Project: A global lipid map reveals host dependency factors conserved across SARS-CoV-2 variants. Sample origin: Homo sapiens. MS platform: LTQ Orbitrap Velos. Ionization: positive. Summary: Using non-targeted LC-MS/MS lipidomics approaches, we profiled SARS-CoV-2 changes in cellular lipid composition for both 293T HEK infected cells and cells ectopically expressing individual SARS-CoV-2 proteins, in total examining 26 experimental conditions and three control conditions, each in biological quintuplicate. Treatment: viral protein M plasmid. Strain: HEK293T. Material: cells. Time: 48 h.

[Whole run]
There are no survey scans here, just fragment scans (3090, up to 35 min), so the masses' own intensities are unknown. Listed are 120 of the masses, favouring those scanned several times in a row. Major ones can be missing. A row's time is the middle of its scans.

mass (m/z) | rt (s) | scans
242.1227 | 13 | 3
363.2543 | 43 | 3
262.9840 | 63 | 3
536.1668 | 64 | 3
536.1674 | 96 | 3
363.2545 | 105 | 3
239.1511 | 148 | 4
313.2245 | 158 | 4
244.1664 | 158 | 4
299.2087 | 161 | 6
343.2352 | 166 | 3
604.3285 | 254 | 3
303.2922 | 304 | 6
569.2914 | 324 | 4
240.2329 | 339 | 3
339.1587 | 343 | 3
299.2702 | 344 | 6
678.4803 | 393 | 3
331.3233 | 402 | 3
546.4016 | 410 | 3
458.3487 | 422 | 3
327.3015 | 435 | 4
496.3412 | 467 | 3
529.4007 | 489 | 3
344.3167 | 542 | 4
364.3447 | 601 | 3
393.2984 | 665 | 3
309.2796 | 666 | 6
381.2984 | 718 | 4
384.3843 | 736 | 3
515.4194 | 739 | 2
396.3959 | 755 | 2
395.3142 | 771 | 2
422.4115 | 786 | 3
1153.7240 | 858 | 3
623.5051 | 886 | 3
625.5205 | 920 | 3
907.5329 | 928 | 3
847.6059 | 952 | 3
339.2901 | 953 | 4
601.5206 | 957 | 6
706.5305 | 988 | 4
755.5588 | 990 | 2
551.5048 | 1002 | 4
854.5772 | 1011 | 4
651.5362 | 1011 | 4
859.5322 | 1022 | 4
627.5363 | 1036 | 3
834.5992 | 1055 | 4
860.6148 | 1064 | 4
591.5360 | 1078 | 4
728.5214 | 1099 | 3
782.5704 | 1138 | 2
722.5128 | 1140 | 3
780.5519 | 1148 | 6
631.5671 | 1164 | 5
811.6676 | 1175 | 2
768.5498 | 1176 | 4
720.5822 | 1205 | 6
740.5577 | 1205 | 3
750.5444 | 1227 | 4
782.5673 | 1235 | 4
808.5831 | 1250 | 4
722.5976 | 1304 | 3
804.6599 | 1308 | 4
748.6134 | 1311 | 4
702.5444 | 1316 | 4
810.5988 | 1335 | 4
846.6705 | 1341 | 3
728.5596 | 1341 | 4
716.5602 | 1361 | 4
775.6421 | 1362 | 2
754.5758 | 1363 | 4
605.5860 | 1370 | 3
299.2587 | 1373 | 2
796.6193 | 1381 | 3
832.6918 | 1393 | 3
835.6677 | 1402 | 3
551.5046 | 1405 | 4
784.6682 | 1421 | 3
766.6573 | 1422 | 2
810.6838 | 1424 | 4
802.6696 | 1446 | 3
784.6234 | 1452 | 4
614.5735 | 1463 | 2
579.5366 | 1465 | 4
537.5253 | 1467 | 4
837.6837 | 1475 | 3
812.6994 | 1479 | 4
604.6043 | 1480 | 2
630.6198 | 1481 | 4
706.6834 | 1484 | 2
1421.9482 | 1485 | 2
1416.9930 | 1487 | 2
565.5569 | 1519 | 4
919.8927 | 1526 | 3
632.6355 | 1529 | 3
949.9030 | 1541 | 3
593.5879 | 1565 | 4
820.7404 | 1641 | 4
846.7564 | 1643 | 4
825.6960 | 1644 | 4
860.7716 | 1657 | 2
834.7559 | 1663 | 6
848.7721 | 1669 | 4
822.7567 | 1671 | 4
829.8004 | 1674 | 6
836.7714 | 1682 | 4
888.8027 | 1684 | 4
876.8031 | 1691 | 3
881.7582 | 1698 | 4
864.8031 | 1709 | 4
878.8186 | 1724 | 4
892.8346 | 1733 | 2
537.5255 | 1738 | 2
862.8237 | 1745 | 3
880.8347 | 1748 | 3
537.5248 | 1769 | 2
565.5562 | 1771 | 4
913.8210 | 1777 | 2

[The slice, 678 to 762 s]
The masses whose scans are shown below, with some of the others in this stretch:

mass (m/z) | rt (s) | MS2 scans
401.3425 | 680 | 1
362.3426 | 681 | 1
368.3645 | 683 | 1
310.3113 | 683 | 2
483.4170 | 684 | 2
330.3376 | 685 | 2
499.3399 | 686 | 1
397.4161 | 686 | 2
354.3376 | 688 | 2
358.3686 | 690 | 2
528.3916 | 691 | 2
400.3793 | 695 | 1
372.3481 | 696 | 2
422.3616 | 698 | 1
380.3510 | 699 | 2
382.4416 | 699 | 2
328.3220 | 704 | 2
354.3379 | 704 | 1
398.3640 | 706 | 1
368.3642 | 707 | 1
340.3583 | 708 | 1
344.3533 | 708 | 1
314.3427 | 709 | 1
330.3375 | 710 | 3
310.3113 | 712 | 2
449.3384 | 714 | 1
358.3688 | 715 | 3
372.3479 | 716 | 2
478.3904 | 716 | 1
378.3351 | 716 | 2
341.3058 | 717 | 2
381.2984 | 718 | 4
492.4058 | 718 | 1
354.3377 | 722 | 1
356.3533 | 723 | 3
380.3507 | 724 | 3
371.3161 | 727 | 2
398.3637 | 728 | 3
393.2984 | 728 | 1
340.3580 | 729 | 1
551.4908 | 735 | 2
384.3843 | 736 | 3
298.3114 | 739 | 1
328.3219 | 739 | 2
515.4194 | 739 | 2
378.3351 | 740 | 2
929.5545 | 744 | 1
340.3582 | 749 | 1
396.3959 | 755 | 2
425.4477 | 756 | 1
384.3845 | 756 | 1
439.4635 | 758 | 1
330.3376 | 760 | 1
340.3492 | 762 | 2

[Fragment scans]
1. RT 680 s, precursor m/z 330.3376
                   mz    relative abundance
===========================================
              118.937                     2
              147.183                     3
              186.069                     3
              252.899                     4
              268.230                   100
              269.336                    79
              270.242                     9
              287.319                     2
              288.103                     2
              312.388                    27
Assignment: Best ion formula, uncertain: C20H44NO2+. Much of the strong signal is not assigned to this ion.

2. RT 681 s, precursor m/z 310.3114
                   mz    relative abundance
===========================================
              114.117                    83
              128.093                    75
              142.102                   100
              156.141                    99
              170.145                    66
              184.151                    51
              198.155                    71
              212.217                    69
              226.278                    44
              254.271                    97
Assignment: Best ion formula, uncertain: C20H40NO+. A better scan would help confirm this. Much of the strong signal is not assigned to this ion.

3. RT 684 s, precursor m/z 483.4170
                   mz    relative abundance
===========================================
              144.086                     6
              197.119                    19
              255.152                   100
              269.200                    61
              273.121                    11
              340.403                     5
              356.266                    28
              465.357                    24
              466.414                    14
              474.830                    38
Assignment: The ion is C28H55N2O4+. A better scan would help confirm this.

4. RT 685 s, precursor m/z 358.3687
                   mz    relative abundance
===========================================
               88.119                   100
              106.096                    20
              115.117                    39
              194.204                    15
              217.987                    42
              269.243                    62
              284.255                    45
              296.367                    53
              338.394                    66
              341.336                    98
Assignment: Best ion formula, uncertain: C22H48NO2+.

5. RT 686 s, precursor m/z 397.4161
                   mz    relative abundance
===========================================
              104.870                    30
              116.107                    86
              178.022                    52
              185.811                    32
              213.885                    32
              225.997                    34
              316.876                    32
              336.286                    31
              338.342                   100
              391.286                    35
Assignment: Mass differences fit C3H9N to 338.342. Best ion formula, uncertain: C25H53N2O+.

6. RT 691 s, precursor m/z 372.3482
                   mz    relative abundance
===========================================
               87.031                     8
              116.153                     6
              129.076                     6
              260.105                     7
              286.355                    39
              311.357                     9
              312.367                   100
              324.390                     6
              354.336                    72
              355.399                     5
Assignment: Best ion formula, uncertain: C22H46NO3+. Much of the strong signal is not assigned to this ion.

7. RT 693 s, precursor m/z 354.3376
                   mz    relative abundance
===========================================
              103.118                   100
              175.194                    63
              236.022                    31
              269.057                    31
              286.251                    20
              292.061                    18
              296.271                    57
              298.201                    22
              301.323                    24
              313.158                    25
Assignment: Best ion formula, uncertain: C22H44NO2+. Much of the strong signal is not assigned to this ion.

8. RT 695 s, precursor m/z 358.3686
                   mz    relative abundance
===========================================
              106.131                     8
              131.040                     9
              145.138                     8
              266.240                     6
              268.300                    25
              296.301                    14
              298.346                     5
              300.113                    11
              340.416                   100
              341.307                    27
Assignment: The ion is C22H48NO2+. Much of the strong signal is not assigned to this ion.

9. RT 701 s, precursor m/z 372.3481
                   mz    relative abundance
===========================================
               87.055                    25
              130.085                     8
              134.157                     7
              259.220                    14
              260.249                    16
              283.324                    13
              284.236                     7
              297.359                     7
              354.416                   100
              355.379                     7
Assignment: Best ion formula, uncertain: C22H46NO3+. Much of the strong signal is not assigned to this ion.

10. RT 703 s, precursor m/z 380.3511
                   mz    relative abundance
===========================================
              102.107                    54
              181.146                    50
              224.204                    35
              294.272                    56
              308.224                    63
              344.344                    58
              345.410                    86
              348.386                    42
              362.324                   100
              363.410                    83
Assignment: Best ion formula, uncertain: C22H47NNaO2+. Another ion of the same compound would help confirm this. Much of the strong signal is not assigned to this ion.

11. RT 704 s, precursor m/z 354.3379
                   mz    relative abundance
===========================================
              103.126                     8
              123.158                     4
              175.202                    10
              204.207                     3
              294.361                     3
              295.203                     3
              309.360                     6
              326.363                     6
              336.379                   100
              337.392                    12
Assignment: Best ion formula, uncertain: C22H44NO2+. A better scan would help confirm this. Much of the strong signal is not assigned to this ion.

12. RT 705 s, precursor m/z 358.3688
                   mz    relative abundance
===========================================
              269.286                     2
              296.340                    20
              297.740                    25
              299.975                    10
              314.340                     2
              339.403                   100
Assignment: Best ion formula, uncertain: C22H48NO2+. Much of the strong signal is not assigned to this ion.

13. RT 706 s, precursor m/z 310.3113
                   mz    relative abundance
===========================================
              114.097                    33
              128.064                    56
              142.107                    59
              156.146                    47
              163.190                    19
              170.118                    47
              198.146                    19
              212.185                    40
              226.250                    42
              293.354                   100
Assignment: Best ion formula, uncertain: C20H40NO+. A better scan would help confirm this. Much of the strong signal is not assigned to this ion.

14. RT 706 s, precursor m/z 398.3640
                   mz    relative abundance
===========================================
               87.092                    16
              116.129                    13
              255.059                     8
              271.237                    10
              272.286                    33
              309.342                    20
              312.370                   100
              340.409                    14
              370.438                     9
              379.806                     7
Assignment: Best ion formula, uncertain: C24H48NO3+. A better scan would help confirm this. Much of the strong signal is not assigned to this ion.

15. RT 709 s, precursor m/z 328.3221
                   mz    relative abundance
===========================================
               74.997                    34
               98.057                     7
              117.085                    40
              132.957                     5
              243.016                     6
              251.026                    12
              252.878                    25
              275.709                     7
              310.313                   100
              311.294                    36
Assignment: The ion is C20H42NO2+.

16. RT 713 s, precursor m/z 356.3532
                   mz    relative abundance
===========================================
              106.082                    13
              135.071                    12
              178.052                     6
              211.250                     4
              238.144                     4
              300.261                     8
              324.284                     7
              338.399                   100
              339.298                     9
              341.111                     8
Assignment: Best ion formula, uncertain: C22H46NO2+. Much of the strong signal is not assigned to this ion.

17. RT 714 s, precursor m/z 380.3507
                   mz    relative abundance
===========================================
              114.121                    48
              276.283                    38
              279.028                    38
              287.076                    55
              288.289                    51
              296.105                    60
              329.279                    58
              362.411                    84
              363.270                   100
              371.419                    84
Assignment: Best ion formula, uncertain: C22H47NNaO2+. Another ion of the same compound would help confirm this. Much of the strong signal is not assigned to this ion.

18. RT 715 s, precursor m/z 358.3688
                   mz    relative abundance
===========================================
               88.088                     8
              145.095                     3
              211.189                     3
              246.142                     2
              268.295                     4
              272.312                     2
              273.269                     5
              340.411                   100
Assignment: The ion is C22H48NO2+. A better scan would help confirm this. Much of the strong signal is not assigned to this ion.

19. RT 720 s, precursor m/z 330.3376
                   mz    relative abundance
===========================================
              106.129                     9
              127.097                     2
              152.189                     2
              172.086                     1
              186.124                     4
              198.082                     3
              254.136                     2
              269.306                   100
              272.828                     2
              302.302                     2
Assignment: The ion is C20H44NO2+.

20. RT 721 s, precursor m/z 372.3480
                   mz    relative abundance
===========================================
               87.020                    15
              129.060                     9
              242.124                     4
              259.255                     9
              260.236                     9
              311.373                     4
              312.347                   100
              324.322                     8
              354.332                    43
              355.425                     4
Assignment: Best ion formula, uncertain: C22H46NO3+.

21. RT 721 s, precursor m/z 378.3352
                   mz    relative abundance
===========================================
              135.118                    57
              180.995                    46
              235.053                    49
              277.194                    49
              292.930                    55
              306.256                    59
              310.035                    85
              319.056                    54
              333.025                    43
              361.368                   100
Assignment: Best ion formula, uncertain: C22H45NNaO2+. Another ion of the same compound would help confirm this. Much of the strong signal is not assigned to this ion.

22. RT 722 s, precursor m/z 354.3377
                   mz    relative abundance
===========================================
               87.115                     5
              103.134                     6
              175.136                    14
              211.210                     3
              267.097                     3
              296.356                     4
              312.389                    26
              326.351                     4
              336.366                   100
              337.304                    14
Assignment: The ion is C22H44NO2+. A better scan would help confirm this. Much of the strong signal is not assigned to this ion.

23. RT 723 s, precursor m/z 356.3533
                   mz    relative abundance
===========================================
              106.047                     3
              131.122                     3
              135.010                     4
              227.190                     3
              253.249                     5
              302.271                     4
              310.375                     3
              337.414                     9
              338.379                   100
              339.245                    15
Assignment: The ion is C22H46NO2+. Much of the strong signal is not assigned to this ion.

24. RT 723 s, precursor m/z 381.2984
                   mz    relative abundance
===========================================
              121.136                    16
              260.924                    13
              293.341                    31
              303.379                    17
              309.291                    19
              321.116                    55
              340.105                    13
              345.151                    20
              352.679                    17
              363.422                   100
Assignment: The ion is C21H42NaO4+. Another ion of the same compound would help confirm this. Much of the strong signal is not assigned to this ion.

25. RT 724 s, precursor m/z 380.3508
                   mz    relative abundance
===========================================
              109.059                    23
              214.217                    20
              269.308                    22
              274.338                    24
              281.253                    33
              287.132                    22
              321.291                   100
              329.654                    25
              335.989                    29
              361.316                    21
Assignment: Best ion formula, uncertain: C22H47NNaO2+. Another ion of the same compound would help confirm this. Much of the strong signal is not assigned to this ion.

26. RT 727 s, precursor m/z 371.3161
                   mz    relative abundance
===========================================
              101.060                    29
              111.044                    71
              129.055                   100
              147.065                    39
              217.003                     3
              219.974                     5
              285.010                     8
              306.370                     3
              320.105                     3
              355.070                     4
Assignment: Likely Di(2-ethylhexyl) adipate, CCCCC(CC)COC(=O)CCCCC(=O)OCC(CC)CCCC (C22H42O4, [M+H]+). Confidence 0.75. Class: Fatty Acyls.
Candidates for C22H42O4 [M+H]+, with the chance of each: 75% Di(2-ethylhexyl) adipate, CCCCC(CC)COC(=O)CCCCC(=O)OCC(CC)CCCC | 7% Dioctyl adipate, CCCCCCCCOC(=O)CCCCC(=O)OCCCCCCCC | 18% other

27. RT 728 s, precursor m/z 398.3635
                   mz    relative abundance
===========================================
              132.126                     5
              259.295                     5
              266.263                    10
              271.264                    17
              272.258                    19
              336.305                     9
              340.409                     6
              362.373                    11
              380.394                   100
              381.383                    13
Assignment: Best ion formula, uncertain: C24H48NO3+. Much of the strong signal is not assigned to this ion.

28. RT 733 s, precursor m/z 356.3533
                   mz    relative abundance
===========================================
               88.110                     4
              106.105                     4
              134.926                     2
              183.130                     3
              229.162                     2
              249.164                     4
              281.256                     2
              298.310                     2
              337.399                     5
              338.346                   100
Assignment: Best ion formula, uncertain: C22H46NO2+.

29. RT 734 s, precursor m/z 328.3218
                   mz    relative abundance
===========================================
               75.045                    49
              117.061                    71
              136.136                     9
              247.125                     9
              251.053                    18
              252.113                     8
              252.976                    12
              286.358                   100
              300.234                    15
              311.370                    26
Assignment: Best ion formula, uncertain: C20H42NO2+. Much of the strong signal is not assigned to this ion.

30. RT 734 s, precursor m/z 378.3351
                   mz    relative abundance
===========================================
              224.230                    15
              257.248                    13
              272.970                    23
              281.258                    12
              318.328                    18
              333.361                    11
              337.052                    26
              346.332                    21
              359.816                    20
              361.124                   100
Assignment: The ion is C22H45NNaO2+. Another ion of the same compound would help confirm this. Much of the strong signal is not assigned to this ion.

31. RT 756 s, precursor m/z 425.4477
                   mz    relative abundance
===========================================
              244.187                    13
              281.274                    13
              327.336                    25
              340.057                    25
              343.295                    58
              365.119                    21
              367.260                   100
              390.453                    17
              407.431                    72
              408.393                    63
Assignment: Best ion formula, uncertain: C27H57N2O+. A better scan would help confirm this. Much of the strong signal is not assigned to this ion.

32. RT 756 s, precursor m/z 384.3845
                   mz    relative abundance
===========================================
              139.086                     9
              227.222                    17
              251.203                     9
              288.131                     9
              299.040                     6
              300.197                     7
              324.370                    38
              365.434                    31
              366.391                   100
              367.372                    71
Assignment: Best ion formula, uncertain: C24H50NO2+. Much of the strong signal is not assigned to this ion.

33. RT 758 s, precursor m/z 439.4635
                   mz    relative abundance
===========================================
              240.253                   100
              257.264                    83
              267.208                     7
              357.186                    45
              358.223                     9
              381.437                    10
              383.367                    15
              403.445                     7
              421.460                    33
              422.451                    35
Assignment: Best ion formula, uncertain: C28H59N2O+. A better scan would help confirm this. Much of the strong signal is not assigned to this ion.

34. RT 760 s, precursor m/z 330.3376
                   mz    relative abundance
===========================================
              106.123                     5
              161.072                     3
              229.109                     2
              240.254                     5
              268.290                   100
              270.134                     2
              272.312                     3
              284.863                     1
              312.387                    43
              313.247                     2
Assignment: The ion is C20H44NO2+. A better scan would help confirm this. Much of the strong signal is not assigned to this ion.

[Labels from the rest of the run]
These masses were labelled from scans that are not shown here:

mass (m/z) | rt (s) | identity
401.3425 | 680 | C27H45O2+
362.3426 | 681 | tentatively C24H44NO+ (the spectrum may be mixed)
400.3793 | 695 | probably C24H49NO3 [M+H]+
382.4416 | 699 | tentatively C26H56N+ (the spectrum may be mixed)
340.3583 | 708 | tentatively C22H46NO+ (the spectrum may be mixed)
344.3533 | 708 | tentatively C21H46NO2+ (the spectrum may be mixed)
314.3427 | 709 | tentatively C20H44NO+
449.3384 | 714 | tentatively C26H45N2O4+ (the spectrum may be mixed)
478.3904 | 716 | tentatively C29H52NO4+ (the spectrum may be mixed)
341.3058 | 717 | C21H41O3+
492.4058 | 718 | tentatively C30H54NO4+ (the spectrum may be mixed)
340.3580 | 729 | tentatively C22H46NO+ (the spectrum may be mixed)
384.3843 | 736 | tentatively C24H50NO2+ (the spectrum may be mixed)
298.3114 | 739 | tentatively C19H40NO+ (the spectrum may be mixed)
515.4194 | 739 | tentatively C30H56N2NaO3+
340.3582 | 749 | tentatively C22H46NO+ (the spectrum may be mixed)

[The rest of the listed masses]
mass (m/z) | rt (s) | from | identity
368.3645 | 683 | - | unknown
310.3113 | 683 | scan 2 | tentatively C20H40NO+ (the spectrum may be mixed)
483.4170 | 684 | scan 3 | probably C28H55N2O4+
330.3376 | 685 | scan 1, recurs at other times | tentatively C20H44NO2+ (the spectrum may be mixed) (perhaps background, or a peak's tail)
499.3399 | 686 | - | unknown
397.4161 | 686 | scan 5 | tentatively C25H53N2O+
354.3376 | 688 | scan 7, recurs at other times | tentatively C22H44NO2+ (the spectrum may be mixed) (perhaps background, or a peak's tail)
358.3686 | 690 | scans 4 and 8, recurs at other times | tentatively C22H48NO2+ (perhaps background, or a peak's tail)
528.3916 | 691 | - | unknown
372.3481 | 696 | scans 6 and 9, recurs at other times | tentatively C22H46NO3+ (the spectrum may be mixed) (perhaps background, or a peak's tail)
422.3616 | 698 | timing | probably [M+Na]+ of the molecule that gives 400.3793 (C24H49NO3)
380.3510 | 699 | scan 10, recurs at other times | tentatively C22H47NNaO2+ (the spectrum may be mixed) (perhaps background, or a peak's tail)
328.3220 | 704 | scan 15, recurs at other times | probably C20H42NO2+ (perhaps background, or a peak's tail)
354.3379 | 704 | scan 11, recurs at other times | tentatively C22H44NO2+ (the spectrum may be mixed) (perhaps background, or a peak's tail)
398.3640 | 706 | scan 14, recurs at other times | tentatively C24H48NO3+ (the spectrum may be mixed) (perhaps background, or a peak's tail)
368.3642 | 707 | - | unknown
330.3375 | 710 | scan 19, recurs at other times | probably C20H44NO2+ (perhaps background, or a peak's tail)
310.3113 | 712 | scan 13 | tentatively C20H40NO+ (the spectrum may be mixed)
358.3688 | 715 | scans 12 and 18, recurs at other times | tentatively C22H48NO2+ (the spectrum may be mixed) (perhaps background, or a peak's tail)
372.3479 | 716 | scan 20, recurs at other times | tentatively C22H46NO3+ (perhaps background, or a peak's tail)
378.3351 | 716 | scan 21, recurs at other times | tentatively C22H45NNaO2+ (the spectrum may be mixed) (perhaps background, or a peak's tail)
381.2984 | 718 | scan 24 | probably C21H42NaO4+ (the spectrum may be mixed)
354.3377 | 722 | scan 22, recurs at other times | probably C22H44NO2+ (the spectrum may be mixed) (perhaps background, or a peak's tail)
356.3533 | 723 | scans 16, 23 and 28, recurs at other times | tentatively C22H46NO2+ (the spectrum may be mixed) (perhaps background, or a peak's tail)
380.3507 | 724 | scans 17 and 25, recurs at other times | tentatively C22H47NNaO2+ (the spectrum may be mixed) (perhaps background, or a peak's tail)
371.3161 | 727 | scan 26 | likely Di(2-ethylhexyl) adipate, C22H42O4 [M+H]+, usually a lab contaminant
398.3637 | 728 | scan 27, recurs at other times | tentatively C24H48NO3+ (the spectrum may be mixed) (perhaps background, or a peak's tail)
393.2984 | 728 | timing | probably [M+Na]+ of the molecule that gives 371.3161 (likely Di(2-ethylhexyl) adipate), usually a lab contaminant
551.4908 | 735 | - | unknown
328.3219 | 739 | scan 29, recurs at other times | tentatively C20H42NO2+ (the spectrum may be mixed) (perhaps background, or a peak's tail)
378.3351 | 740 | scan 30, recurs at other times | probably C22H45NNaO2+ (the spectrum may be mixed) (perhaps background, or a peak's tail)
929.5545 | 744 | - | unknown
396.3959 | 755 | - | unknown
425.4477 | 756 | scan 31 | tentatively C27H57N2O+ (the spectrum may be mixed)
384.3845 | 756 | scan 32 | tentatively C24H50NO2+ (the spectrum may be mixed)
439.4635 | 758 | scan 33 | tentatively C28H59N2O+ (the spectrum may be mixed)
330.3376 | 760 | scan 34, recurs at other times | probably C20H44NO2+ (the spectrum may be mixed) (perhaps background, or a peak's tail)
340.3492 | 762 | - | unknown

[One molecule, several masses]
- At 695 s, 2 masses probably come from one molecule, C24H49NO3: 400.3793 [M+H]+ and 422.3616 [M+Na]+.
- At 727 s, 2 masses probably come from one molecule, likely Di(2-ethylhexyl) adipate (C22H42O4), usually a lab contaminant: 371.3161 [M+H]+ and 393.2984 [M+Na]+.